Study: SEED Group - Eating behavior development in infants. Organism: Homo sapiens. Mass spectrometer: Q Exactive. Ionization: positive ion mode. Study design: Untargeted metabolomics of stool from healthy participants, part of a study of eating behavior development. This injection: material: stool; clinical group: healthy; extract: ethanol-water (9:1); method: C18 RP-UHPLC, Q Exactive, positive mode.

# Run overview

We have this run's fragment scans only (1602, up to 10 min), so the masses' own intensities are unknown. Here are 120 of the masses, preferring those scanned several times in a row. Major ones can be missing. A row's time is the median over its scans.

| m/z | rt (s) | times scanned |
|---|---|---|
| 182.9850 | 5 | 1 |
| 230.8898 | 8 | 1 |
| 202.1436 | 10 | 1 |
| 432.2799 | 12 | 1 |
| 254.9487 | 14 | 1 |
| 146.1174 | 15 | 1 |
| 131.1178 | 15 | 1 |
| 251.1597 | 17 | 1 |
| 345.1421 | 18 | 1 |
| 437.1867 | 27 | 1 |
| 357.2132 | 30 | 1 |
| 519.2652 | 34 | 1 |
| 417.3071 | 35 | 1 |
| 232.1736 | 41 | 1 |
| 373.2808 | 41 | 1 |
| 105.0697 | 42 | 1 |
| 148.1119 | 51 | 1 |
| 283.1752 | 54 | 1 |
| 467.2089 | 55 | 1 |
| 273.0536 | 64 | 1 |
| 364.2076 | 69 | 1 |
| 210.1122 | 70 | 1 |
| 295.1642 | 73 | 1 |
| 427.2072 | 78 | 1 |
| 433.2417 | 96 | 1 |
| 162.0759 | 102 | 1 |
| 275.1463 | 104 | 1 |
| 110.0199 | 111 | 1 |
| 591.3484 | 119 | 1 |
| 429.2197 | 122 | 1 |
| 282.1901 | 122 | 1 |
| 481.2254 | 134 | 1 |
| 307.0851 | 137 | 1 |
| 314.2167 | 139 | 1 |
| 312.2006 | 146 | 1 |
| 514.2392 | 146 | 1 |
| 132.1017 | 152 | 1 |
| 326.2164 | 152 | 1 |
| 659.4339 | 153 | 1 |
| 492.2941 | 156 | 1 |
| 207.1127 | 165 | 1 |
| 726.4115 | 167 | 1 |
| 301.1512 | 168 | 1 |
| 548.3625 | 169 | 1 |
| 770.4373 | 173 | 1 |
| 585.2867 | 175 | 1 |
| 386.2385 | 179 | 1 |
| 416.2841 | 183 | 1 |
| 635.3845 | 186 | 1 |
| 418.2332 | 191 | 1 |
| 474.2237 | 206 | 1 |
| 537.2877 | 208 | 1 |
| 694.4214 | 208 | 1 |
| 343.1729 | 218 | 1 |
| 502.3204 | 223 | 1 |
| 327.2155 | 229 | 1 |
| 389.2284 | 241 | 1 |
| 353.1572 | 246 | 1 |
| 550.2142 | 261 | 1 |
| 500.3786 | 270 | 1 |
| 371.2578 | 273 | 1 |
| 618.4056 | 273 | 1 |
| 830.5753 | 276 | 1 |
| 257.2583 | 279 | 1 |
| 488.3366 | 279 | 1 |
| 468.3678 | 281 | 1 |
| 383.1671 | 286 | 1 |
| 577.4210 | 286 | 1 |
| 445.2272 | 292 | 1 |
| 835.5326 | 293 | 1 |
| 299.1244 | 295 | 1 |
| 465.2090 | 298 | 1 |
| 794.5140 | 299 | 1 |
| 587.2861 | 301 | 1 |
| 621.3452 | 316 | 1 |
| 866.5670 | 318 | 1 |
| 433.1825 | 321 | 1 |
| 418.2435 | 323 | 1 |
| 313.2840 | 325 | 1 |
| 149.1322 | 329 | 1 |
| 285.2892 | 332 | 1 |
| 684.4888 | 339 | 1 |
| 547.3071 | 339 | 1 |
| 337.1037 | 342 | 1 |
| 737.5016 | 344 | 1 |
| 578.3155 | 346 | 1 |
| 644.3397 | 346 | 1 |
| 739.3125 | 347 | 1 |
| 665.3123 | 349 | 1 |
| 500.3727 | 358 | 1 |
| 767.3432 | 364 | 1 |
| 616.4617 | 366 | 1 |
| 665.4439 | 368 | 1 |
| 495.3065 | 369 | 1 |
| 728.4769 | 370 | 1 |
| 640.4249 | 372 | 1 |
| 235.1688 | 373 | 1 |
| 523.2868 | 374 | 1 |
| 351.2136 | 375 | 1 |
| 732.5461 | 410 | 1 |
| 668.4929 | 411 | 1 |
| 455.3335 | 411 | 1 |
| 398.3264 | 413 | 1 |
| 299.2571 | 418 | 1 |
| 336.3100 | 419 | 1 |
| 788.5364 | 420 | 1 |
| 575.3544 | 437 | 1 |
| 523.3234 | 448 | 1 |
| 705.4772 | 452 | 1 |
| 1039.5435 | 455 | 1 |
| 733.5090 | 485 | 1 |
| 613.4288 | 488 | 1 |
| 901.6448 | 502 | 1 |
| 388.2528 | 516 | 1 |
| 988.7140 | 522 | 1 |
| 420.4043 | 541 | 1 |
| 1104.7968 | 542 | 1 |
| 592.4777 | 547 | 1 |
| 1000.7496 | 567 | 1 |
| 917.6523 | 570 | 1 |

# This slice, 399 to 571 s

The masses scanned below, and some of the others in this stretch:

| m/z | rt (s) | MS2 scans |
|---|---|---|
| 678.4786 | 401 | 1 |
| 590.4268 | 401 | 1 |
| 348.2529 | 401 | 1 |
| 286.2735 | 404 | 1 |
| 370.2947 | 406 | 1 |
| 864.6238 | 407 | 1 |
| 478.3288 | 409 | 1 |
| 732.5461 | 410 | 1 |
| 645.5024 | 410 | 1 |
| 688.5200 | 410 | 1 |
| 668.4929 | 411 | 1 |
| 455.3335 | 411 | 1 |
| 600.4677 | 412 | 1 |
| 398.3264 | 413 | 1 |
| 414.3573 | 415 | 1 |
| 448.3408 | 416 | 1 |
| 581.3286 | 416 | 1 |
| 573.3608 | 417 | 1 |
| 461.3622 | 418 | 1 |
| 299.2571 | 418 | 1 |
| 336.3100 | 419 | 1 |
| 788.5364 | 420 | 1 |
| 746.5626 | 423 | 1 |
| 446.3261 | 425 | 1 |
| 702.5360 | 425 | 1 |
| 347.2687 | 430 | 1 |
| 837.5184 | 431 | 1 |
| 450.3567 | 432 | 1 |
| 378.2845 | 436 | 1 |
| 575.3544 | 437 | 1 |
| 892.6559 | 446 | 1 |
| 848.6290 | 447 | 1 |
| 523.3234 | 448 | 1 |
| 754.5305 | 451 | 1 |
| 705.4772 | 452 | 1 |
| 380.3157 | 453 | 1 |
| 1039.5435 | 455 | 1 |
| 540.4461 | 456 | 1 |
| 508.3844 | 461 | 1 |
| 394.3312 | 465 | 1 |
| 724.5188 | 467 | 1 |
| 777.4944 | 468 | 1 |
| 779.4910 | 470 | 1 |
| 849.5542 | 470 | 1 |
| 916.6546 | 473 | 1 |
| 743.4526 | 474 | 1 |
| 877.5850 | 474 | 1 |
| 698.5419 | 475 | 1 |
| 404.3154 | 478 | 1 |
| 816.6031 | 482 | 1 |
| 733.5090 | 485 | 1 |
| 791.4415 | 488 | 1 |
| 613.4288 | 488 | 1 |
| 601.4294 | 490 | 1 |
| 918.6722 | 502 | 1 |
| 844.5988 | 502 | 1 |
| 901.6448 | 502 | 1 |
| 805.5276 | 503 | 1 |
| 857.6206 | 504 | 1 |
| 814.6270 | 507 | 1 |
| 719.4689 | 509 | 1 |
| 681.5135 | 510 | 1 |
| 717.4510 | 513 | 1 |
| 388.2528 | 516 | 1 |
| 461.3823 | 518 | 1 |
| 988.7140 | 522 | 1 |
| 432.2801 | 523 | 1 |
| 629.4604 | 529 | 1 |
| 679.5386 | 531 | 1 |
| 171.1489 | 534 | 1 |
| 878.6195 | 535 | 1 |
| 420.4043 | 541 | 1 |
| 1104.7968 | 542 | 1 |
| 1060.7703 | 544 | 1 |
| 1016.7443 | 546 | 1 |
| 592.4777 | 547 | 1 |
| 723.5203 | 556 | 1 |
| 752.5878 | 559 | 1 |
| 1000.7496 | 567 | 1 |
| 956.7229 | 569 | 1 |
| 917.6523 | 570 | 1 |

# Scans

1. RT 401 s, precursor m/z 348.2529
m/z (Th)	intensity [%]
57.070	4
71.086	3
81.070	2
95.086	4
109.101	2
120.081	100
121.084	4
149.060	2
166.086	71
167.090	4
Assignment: C21H33NO3, seen as [M+H]+. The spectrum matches N-Dodecanoylphenylalanine, C(=O)(O)C(Cc1ccccc1)NC(=O)CCCCCCCCCCC (MSI level 2). The spectrum does not place double bonds or branches.
Peak formulas, by exact mass:
166.086 = C9H12NO2+
149.060 = C9H9O2+
120.081 = C8H10N+
109.101 = C8H13+
95.086 = C7H11+
81.070 = C6H9+
71.086 = C5H11+
57.070 = C4H9+

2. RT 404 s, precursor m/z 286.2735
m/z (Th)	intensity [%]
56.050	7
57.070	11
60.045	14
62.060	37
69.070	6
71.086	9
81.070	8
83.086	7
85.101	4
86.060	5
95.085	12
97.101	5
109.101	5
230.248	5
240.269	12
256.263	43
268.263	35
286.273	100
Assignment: NAE 15:0, C17H35NO2, [M+H]+; N-acylethanolamine by its class-specific fragments. Branching and the place of the chain on the backbone are not determined.
Peak formulas, by exact mass:
286.273 = C17H36NO2+ precursor
268.263 = C17H34NO+ loss of H2O
256.263 = C16H34NO+ loss of CH2O
240.269 = C16H34N+ loss of CH2O2
230.248 = C14H32NO+ loss of C3H4O
109.101 = C8H13+
97.101 = C7H13+
95.085 = C7H11+
86.060 = C4H8NO+
85.101 = C6H13+
83.086 = C6H11+
81.070 = C6H9+
71.086 = C5H11+
69.070 = C5H9+
62.060 = C2H8NO+
60.045 = C2H6NO+
57.070 = C4H9+
56.050 = C3H6N+

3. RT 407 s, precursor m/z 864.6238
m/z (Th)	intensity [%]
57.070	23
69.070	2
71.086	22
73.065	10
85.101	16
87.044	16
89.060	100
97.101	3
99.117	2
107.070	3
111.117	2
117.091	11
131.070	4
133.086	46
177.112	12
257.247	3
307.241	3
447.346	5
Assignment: Ion C42H90NO16+, likely [M+NH4]+ of C42H86O16; structure open. (p = 0.91). Class: Organooxygen compounds.
Peak formulas, by exact mass:
447.346 = C28H47O4+
177.112 = C8H17O4+
131.070 = C6H11O3+
117.091 = C6H13O2+
89.060 = C4H9O2+
87.044 = C4H7O2+
85.101 = C6H13+
73.065 = C4H9O+
71.086 = C5H11+
57.070 = C4H9+

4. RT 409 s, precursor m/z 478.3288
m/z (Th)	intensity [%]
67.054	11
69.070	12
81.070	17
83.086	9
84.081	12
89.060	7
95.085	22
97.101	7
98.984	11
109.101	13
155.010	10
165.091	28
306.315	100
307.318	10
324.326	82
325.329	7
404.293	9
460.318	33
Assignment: Probably LPE O-19:2, C24H48NO6P, as [M+H]+. (p = 0.89).
Peak formulas, by exact mass:
460.318 = C24H47NO5P+ loss of H2O
404.293 = C21H43NO4P+ loss of C3H6O2
324.326 = C21H42NO+
306.315 = C21H40N+
165.091 = C10H13O2+
155.010 = C3H8O5P+
109.101 = C8H13+
98.984 = H4O4P+
97.101 = C7H13+
95.085 = C7H11+
84.081 = C5H10N+
83.086 = C6H11+
81.070 = C6H9+
69.070 = C5H9+
67.054 = C5H7+

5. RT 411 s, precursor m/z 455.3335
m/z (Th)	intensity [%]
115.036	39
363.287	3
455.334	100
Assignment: Ion C24H48NaO6+, likely [M+Na]+ of C24H48O6; structure open. (p = 1.00). Class: Fatty Acyls.
Peak formulas, by exact mass:
455.334 = C24H48NaO6+ precursor
363.287 = C21H40NaO3+ loss of C3H8O3
115.036 = C3H8NaO3+

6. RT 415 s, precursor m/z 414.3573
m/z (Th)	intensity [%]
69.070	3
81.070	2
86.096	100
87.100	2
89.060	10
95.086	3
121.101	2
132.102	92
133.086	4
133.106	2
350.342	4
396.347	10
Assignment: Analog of 3-hydroxyhexadecanoyl leucine (CCCCCCCCCCCCCC(O)CC(=O)NC(CC(C)C)C(=O)O); mass difference +28.0313, +C2H4. 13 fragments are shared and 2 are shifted. That gives C24H47NO4 ([M+H]+). Reads as C2H4 more (chain two carbons longer, or two methyls).
Peak formulas, by exact mass:
396.347 = C24H46NO3+ loss of H2O
350.342 = C23H44NO+ loss of CH2O2 + H2O
132.102 = C6H14NO2+
121.101 = C9H13+
95.086 = C7H11+
86.096 = C5H12N+
81.070 = C6H9+
69.070 = C5H9+

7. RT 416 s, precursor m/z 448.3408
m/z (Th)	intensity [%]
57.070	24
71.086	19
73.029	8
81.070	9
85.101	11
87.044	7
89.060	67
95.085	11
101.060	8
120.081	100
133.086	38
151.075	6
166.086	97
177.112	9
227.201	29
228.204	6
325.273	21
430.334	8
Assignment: Composition C27H46NO4+; not identified further. (p = 1.00).
Peak formulas, by exact mass:
325.273 = C20H37O3+
227.201 = C14H27O2+
166.086 = C9H12NO2+
151.075 = C9H11O2+
120.081 = C8H10N+
101.060 = C5H9O2+
95.085 = C7H11+
87.044 = C4H7O2+
85.101 = C6H13+
81.070 = C6H9+
73.029 = C3H5O2+
71.086 = C5H11+
57.070 = C4H9+

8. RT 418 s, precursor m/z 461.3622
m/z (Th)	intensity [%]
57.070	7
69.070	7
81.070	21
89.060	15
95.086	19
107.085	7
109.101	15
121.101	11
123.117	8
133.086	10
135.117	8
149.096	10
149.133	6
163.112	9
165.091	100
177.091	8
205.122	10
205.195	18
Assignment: Tentatively 13'-carboxy-alpha-tocopherol, Cc1c(C)c2c(c(C)c1O)CCC(C)(CCCC(C)CCCC(C)CCCC(C)C(=O)O)O2 or a related isomer (C29H48O4, [M+H]+). (p = 0.51). Class: Prenol lipids.
Ranked candidates for C29H48O4 [M+H]+:
39% 13'-carboxy-alpha-tocopherol, Cc1c(C)c2c(c(C)c1O)CCC(C)(CCCC(C)CCCC(C)CCCC(C)C(=O)O)O2
61% none of these
Peak formulas, by exact mass:
205.195 = C15H25+
205.122 = C13H17O2+
177.091 = C11H13O2+
165.091 = C10H13O2+
163.112 = C11H15O+
149.133 = C11H17+
149.096 = C10H13O+
135.117 = C10H15+
123.117 = C9H15+
121.101 = C9H13+
109.101 = C8H13+
107.085 = C8H11+
95.086 = C7H11+
81.070 = C6H9+
69.070 = C5H9+
57.070 = C4H9+

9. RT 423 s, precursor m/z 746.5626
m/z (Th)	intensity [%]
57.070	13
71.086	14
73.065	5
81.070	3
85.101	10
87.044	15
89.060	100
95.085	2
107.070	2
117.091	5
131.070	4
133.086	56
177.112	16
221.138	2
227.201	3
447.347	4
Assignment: Ion C37H80NO13+, likely [M+NH4]+ of C37H76O13; structure open. (p = 0.85). Class: Organooxygen compounds.
Ranked candidates for C37H76O13 [M+NH4]+:
46% CCCCCCCCCCCCCOCCOCCOCCOCCOCCOCCOCCOCCOCCOCCOCCOCCO
4% CC(C)CCCCCCCCCCOCCOCCOCCOCCOCCOCCOCCOCCOCCOCCOCCOCCO
50% none of these
Peak formulas, by exact mass:
177.112 = C8H17O4+
131.070 = C6H11O3+
117.091 = C6H13O2+
89.060 = C4H9O2+
87.044 = C4H7O2+
85.101 = C6H13+
73.065 = C4H9O+
71.086 = C5H11+
57.070 = C4H9+

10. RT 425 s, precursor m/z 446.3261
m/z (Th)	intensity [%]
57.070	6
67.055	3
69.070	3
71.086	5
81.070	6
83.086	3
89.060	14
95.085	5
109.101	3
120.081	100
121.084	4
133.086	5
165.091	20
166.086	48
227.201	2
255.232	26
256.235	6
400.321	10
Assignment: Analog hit: 3-hydroxyhexadecanoyl phenylalanine | CCCCCCCCCCCCCC(O)CC(=O)NC(Cc1ccccc1)C(=O)O | [M+H-H2O]+ | delta +44.0262 | +C2H4O. 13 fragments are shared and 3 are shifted. That gives C27H44NO4+. The link is tentative.
Peak formulas, by exact mass:
400.321 = C26H42NO2+ loss of CH2O2
166.086 = C9H12NO2+
120.081 = C8H10N+
109.101 = C8H13+
95.085 = C7H11+
83.086 = C6H11+
81.070 = C6H9+
71.086 = C5H11+
69.070 = C5H9+
67.055 = C5H7+
57.070 = C4H9+

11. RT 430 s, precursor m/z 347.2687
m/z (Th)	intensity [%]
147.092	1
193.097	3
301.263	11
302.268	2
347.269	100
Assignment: Composition C21H35N2O2+; not identified further. (p = 0.98).
Peak formulas, by exact mass:
347.269 = C21H35N2O2+ precursor
301.263 = C20H33N2+ loss of CH2O2
193.097 = C10H13N2O2+
147.092 = C9H11N2+

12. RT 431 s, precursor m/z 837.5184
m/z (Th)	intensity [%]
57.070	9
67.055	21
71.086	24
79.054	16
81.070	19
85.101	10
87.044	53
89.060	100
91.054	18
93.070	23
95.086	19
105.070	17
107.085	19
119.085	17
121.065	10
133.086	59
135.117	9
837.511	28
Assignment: Ion C40H78NaO16+, likely [M+Na]+ of C40H78O16; structure open. Another ion of the same compound would help confirm this. (p = 0.90).
Peak formulas, by exact mass:
837.511 = C40H78NaO16+ precursor
135.117 = C10H15+
121.065 = C8H9O+
119.085 = C9H11+
107.085 = C8H11+
105.070 = C8H9+
95.086 = C7H11+
93.070 = C7H9+
91.054 = C7H7+
89.060 = C4H9O2+
87.044 = C4H7O2+
85.101 = C6H13+
81.070 = C6H9+
79.054 = C6H7+
71.086 = C5H11+
67.055 = C5H7+
57.070 = C4H9+

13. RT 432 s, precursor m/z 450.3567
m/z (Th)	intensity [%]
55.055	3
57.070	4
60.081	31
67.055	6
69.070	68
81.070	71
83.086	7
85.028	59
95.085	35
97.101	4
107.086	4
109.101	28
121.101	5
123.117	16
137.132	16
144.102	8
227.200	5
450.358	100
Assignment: Composition C27H48NO4+; not identified further. (p = 0.99).
Peak formulas, by exact mass:
450.358 = C27H48NO4+ precursor
227.200 = C14H27O2+
144.102 = C7H14NO2+
137.132 = C10H17+
123.117 = C9H15+
121.101 = C9H13+
109.101 = C8H13+
107.086 = C8H11+
97.101 = C7H13+
95.085 = C7H11+
85.028 = C4H5O2+
83.086 = C6H11+
81.070 = C6H9+
69.070 = C5H9+
67.055 = C5H7+
60.081 = C3H10N+
57.070 = C4H9+
55.055 = C4H7+

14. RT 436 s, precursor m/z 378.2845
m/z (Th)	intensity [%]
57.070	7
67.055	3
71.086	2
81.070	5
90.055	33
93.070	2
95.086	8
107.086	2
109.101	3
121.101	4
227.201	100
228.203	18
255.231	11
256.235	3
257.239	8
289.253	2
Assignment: Composition C19H40NO6+; not identified further. (p = 0.97).
Peak formulas, by exact mass:
255.231 = C16H31O2+
227.201 = C14H27O2+
95.086 = C7H11+
81.070 = C6H9+
57.070 = C4H9+

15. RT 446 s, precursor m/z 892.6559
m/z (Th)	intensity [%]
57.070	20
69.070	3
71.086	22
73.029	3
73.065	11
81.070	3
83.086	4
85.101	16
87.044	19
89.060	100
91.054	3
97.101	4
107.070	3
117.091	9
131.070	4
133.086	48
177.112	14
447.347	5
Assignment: Ion C44H94NO16+, likely [M+NH4]+ of C44H90O16; structure open. (p = 0.93). Class: Organooxygen compounds.
Peak formulas, by exact mass:
447.347 = C28H47O4+
177.112 = C8H17O4+
131.070 = C6H11O3+
117.091 = C6H13O2+
89.060 = C4H9O2+
87.044 = C4H7O2+
85.101 = C6H13+
73.065 = C4H9O+
71.086 = C5H11+
57.070 = C4H9+

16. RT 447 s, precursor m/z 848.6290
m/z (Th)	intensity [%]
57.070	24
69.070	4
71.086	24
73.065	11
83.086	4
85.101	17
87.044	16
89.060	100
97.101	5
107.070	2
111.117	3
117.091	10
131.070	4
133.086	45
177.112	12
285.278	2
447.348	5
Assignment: Ion C42H90NO15+, likely [M+NH4]+ of C42H86O15; structure open. (p = 0.96). Class: Organooxygen compounds.
Peak formulas, by exact mass:
447.348 = C28H47O4+
177.112 = C8H17O4+
131.070 = C6H11O3+
117.091 = C6H13O2+
97.101 = C7H13+
89.060 = C4H9O2+
87.044 = C4H7O2+
85.101 = C6H13+
73.065 = C4H9O+
71.086 = C5H11+
57.070 = C4H9+

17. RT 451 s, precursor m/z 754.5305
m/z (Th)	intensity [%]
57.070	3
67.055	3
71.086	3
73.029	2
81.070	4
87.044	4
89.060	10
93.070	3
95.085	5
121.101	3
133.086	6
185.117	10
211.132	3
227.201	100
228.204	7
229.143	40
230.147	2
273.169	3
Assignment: Ion C38H76NO13+, likely [M+NH4]+ of C38H72O13; structure open. (p = 0.93).
Ranked candidates for C38H72O13 [M+NH4]+:
18% CCCCCCCCCCCC(=O)OCCOCCOCCOCCOCCOCCOCCOCCOC(=O)CCCCCCCCC(=O)O (in silico)
82% none of these
Peak formulas, by exact mass:
229.143 = C12H21O4+
227.201 = C14H27O2+
185.117 = C10H17O3+
95.085 = C7H11+
89.060 = C4H9O2+
87.044 = C4H7O2+

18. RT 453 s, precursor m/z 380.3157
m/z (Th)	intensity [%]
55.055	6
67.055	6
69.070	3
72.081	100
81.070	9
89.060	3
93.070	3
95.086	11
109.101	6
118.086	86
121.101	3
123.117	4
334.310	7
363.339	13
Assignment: Ion C23H42NO3+, likely [M+H]+ of C23H41NO3; structure open. (p = 0.97). Class: Carboxylic acids and derivatives.
Peak formulas, by exact mass:
334.310 = C22H40NO+ loss of CH2O2
123.117 = C9H15+
118.086 = C5H12NO2+
109.101 = C8H13+
95.086 = C7H11+
81.070 = C6H9+
72.081 = C4H10N+
67.055 = C5H7+
55.055 = C4H7+

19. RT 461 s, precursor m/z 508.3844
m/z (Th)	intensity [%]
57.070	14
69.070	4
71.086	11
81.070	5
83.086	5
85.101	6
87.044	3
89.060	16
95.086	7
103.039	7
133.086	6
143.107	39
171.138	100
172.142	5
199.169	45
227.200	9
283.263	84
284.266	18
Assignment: Ion C26H54NO8+, likely [M+NH4]+ of C26H50O8; structure open. (p = 0.97).
Ranked candidates for C26H50O8 [M+NH4]+:
27% CCCCCCCCCC(=O)OCCOCCOCCOCCOCCOC(=O)CCCCC
19% CCCCCCCCCCCCCCCC(=O)OCCOCCOCCOCCOCC(=O)O
6% CCCCCCCC(=O)OCCOCCOCCOCCOCCOC(=O)CCCCCCC
48% none of these
Peak formulas, by exact mass:
283.263 = C18H35O2+
227.200 = C14H27O2+
199.169 = C12H23O2+
171.138 = C10H19O2+
143.107 = C8H15O2+
103.039 = C4H7O3+
95.086 = C7H11+
89.060 = C4H9O2+
85.101 = C6H13+
83.086 = C6H11+
81.070 = C6H9+
71.086 = C5H11+
57.070 = C4H9+

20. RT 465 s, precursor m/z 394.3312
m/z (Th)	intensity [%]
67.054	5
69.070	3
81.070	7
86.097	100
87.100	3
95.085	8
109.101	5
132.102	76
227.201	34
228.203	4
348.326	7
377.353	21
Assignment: FA 18:2 amide of leucine, C24H43NO3, [M+H]+ (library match). The chain is known only by its carbons and double bonds. Class: N-acyl amide.
Peak formulas, by exact mass:
348.326 = C23H42NO+ loss of CH2O2
227.201 = C14H27O2+
132.102 = C6H14NO2+
109.101 = C8H13+
95.085 = C7H11+
86.097 = C5H12N+
81.070 = C6H9+
69.070 = C5H9+
67.054 = C5H7+

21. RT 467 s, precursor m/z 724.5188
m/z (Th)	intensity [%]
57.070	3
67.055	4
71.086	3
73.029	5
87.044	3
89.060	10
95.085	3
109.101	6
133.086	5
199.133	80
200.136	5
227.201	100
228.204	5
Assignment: Ion C37H74NO12+, likely [M+NH4]+ of C37H70O12; structure open. (p = 0.97).
Peak formulas, by exact mass:
227.201 = C14H27O2+
199.133 = C11H19O3+
109.101 = C8H13+
89.060 = C4H9O2+
73.029 = C3H5O2+
67.055 = C5H7+

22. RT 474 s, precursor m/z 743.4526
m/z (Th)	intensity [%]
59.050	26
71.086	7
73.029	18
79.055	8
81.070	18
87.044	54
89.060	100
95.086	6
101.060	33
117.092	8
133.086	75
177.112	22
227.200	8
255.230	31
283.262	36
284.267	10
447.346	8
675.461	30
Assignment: Low-mass fragments fit 117.092 C6H13O2+, 101.060 C5H9O2+, 95.086 C7H11+, 89.060 C4H9O2+, 87.044 C4H7O2+, 81.070 C6H9+, 79.055 C6H7+, 73.029 C3H5O2+, 71.086 C5H11+, 59.050 C3H7O+. Commonly read as 89.060 (polyethylene glycol unit), though other structures fit.

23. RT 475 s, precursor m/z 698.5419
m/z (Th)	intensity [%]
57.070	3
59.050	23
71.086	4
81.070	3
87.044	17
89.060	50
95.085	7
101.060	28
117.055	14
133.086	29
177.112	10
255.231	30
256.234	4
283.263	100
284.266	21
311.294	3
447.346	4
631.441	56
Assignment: Low-mass fragments fit 117.055 C5H9O3+, 101.060 C5H9O2+, 95.085 C7H11+, 89.060 C4H9O2+, 87.044 C4H7O2+, 59.050 C3H7O+. Commonly read as 89.060 (polyethylene glycol unit), though other structures fit.

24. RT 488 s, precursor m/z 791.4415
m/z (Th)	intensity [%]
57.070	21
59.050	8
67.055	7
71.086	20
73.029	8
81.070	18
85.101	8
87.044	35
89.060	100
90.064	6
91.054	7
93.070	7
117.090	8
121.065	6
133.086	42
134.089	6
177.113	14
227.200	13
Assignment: Low-mass fragments fit 121.065 C8H9O+, 93.070 C7H9+, 91.054 C7H7+, 89.060 C4H9O2+, 87.044 C4H7O2+, 85.101 C6H13+, 81.070 C6H9+, 73.029 C3H5O2+, 71.086 C5H11+, 67.055 C5H7+, 59.050 C3H7O+, 57.070 C4H9+. Commonly read as 89.060 (polyethylene glycol unit), though other structures fit.

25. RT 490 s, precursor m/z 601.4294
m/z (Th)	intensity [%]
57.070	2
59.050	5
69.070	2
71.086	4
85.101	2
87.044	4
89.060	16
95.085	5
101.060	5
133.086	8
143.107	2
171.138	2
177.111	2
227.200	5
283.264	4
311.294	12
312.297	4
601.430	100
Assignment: Best ion formula, uncertain: C31H62NaO9+. Another ion of the same compound would help confirm this. (p = 0.57).
Peak formulas, by exact mass:
601.430 = C31H62NaO9+ precursor
311.294 = C20H39O2+
283.264 = C18H35O2+
227.200 = C14H27O2+
171.138 = C10H19O2+
143.107 = C8H15O2+
101.060 = C5H9O2+
95.085 = C7H11+
87.044 = C4H7O2+
85.101 = C6H13+
71.086 = C5H11+
69.070 = C5H9+
59.050 = C3H7O+
57.070 = C4H9+

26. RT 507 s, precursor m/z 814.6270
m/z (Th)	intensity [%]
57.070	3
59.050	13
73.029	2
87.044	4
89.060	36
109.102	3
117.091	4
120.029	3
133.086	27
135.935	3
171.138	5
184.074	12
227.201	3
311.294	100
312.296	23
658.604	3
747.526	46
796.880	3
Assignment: Low-mass fragments fit 89.060 C4H9O2+, 59.050 C3H7O+. Commonly read as 89.060 (polyethylene glycol unit), though other structures fit.

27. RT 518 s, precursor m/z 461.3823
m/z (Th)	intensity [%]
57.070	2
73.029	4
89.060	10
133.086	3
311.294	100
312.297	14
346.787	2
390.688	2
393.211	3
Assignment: Ion C26H53O6+, likely [M+H]+ of C26H52O6; structure open. (p = 0.99). Class: Fatty Acyls.
Ranked candidates for C26H52O6 [M+H]+:
49% 2-[2-[2-(2-hydroxyethoxy)ethoxy]ethoxy]ethyl octadecanoate, CCCCCCCCCCCCCCCCCC(=O)OCCOCCOCCOCCO
51% none of these
Peak formulas, by exact mass:
311.294 = C20H39O2+

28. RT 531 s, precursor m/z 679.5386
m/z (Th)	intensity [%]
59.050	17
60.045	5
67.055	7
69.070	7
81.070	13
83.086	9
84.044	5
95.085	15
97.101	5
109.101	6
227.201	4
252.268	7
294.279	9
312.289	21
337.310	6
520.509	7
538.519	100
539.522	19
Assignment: Probably PE-Cer 34:0;O3, C36H75N2O7P, as [M+H]+. (p = 0.70).
Peak formulas, by exact mass:
538.519 = C34H68NO3+
520.509 = C34H66NO2+
337.310 = C22H41O2+
312.289 = C19H38NO2+
294.279 = C19H36NO+
252.268 = C17H34N+
227.201 = C14H27O2+
109.101 = C8H13+
97.101 = C7H13+
95.085 = C7H11+
84.044 = C4H6NO+
83.086 = C6H11+
81.070 = C6H9+
69.070 = C5H9+
67.055 = C5H7+
60.045 = C2H6NO+
59.050 = C3H7O+

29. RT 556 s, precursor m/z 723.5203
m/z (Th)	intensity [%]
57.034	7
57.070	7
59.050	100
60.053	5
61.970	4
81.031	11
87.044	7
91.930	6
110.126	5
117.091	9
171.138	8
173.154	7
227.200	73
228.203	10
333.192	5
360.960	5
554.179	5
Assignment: Low-mass fragments fit 173.154 C10H21O2+, 171.138 C10H19O2+, 87.044 C4H7O2+, 59.050 C3H7O+, 57.070 C4H9+, 57.034 C3H5O+. Candidate ion formulas, none certain: C45H71O7+, score 0.15.

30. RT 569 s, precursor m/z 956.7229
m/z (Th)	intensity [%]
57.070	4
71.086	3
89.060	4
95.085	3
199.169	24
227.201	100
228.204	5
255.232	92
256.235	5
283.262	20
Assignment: Ion C50H102NO15+, likely [M+NH4]+ of C50H98O15; structure open. (p = 0.91). Class: Glycerolipids.
Ranked candidates for C50H98O15 [M+NH4]+:
22% CCCCCCCCCCCCCC(=O)OCCOCCOCCOCCOCCOCCOCCOCCOCCOCCOCCOCCOC(=O)CCCCCCCCCCC (in silico)
78% none of these
Peak formulas, by exact mass:
283.262 = C18H35O2+
255.232 = C16H31O2+
227.201 = C14H27O2+
199.169 = C12H23O2+

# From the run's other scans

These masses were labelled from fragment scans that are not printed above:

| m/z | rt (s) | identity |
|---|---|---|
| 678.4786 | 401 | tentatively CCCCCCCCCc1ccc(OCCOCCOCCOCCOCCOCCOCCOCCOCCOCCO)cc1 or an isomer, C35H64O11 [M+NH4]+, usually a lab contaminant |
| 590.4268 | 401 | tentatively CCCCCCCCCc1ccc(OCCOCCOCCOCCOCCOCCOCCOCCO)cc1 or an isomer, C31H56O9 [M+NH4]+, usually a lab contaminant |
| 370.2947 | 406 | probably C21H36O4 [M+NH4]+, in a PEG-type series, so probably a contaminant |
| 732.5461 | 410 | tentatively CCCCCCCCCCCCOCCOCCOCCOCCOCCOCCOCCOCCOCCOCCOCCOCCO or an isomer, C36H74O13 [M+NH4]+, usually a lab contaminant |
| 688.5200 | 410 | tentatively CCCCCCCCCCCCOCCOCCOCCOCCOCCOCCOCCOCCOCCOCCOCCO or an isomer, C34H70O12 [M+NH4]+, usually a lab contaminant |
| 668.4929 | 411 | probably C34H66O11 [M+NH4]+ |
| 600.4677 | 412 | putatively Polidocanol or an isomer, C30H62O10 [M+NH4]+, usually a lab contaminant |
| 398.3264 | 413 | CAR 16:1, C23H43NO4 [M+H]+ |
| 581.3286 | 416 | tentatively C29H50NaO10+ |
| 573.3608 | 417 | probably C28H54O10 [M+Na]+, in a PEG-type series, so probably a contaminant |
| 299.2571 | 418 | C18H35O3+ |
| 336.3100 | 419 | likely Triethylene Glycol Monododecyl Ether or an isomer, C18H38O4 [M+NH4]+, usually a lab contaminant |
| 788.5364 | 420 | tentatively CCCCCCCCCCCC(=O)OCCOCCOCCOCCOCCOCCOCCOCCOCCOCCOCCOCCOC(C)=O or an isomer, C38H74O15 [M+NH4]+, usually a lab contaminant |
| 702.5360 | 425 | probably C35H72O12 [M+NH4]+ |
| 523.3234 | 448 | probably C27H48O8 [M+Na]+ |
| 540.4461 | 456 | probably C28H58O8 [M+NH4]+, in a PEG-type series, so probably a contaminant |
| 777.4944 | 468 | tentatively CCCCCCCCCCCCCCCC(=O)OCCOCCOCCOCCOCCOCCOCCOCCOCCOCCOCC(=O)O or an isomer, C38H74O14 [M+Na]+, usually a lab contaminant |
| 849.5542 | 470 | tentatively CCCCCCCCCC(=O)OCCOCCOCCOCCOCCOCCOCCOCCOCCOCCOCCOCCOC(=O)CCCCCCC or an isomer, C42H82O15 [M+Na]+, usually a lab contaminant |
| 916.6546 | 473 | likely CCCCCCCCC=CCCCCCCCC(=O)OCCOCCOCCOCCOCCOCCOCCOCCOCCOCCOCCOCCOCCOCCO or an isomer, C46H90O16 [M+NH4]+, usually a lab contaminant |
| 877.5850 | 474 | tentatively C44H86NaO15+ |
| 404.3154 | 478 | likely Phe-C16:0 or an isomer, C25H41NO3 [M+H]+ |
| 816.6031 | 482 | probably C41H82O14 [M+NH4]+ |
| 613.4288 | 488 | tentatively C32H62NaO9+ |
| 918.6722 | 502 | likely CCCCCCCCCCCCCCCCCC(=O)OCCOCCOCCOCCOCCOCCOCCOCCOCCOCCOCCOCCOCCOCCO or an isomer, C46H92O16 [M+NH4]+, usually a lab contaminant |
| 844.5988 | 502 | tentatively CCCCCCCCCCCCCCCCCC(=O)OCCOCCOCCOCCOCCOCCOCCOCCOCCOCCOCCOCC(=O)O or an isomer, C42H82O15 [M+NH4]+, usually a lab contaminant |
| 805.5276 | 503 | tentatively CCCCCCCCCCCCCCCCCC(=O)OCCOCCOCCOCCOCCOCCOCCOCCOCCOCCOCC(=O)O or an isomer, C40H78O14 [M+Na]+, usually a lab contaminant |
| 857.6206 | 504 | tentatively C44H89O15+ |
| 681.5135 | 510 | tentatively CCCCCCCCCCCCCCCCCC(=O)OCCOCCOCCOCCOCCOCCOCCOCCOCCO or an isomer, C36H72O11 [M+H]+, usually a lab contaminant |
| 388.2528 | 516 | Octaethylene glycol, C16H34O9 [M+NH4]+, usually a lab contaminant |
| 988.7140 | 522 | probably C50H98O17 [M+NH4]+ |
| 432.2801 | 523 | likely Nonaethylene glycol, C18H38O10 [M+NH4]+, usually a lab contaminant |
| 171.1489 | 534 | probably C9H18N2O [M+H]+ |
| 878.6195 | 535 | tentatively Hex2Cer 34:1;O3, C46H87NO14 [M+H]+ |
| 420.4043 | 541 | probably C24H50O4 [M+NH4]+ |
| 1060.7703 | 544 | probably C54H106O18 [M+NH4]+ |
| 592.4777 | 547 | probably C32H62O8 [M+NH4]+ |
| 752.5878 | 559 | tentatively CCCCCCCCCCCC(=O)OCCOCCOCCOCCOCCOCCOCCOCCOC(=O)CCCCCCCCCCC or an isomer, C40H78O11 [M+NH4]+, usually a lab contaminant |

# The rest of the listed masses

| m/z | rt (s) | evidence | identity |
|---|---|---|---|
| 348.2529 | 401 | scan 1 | putatively N-Dodecanoylphenylalanine or an isomer, C21H33NO3 [M+H]+ |
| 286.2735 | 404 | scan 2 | NAE 15:0, C17H35NO2 [M+H]+ |
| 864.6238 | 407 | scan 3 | probably C42H86O16 [M+NH4]+ |
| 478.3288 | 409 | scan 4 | likely LPE O-19:2, C24H48NO6P [M+H]+ |
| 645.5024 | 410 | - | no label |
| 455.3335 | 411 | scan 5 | probably C24H48O6 [M+Na]+ |
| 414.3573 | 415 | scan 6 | probably C24H47NO4 [M+H]+ |
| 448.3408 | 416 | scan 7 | C27H46NO4+ |
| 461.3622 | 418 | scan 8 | tentatively 13'-carboxy-alpha-tocopherol or an isomer, C29H48O4 [M+H]+ |
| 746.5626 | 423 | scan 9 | probably C37H76O13 [M+NH4]+ |
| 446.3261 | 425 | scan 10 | C27H44NO4+ |
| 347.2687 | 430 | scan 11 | C21H35N2O2+ |
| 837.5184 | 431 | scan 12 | probably C40H78O16 [M+Na]+, in a PEG-type series, so probably a contaminant |
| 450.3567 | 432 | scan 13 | C27H48NO4+ |
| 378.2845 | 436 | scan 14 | C19H40NO6+ |
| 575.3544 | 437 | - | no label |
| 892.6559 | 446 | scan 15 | probably C44H90O16 [M+NH4]+, in a PEG-type series, so probably a contaminant |
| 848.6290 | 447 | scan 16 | probably C42H86O15 [M+NH4]+, in a PEG-type series, so probably a contaminant |
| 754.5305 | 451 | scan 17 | probably C38H72O13 [M+NH4]+ |
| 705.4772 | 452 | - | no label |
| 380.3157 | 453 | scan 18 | probably C23H41NO3 [M+H]+ |
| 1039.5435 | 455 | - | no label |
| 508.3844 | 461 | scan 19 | probably C26H50O8 [M+NH4]+ |
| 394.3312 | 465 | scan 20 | putatively FA 18:2 amide of leucine, C24H43NO3 [M+H]+ |
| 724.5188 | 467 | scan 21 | probably C37H70O12 [M+NH4]+ |
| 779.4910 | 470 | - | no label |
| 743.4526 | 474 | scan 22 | no label |
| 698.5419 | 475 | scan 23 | no label |
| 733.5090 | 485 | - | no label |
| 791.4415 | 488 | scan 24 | no label |
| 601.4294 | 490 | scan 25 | tentatively C31H62NaO9+ |
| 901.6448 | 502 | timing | probably [M+H]+ of the molecule that gives 918.6722 (C46H92O16), usually a lab contaminant |
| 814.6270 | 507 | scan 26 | no label |
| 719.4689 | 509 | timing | probably [M+K]+ of the molecule that gives 681.5135 (C36H72O11), usually a lab contaminant |
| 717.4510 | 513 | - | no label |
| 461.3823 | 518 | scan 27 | probably C26H52O6 [M+H]+ |
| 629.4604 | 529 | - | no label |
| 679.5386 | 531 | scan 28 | likely PE-Cer 34:0;O3, C36H75N2O7P [M+H]+ |
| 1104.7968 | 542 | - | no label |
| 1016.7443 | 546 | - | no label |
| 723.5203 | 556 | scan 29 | no label |
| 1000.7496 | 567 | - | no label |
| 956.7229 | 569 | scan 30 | probably C50H98O15 [M+NH4]+ |
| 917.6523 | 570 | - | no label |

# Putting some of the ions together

- At 502 s, 2 masses probably come from one molecule, likely CCCCCCCCCCCCCCCCCC(=O)OCCOCCOCCOCCOCCOCCOCCOCCOCCOCCOCCOCCOCCOCCO or an isomer (C46H92O16), usually a lab contaminant: 918.6722 [M+NH4]+ and 901.6448 [M+H]+.
- At 510 s, 2 masses probably come from one molecule, tentatively CCCCCCCCCCCCCCCCCC(=O)OCCOCCOCCOCCOCCOCCOCCOCCOCCO or an isomer (C36H72O11), usually a lab contaminant: 681.5135 [M+H]+ and 719.4689 [M+K]+.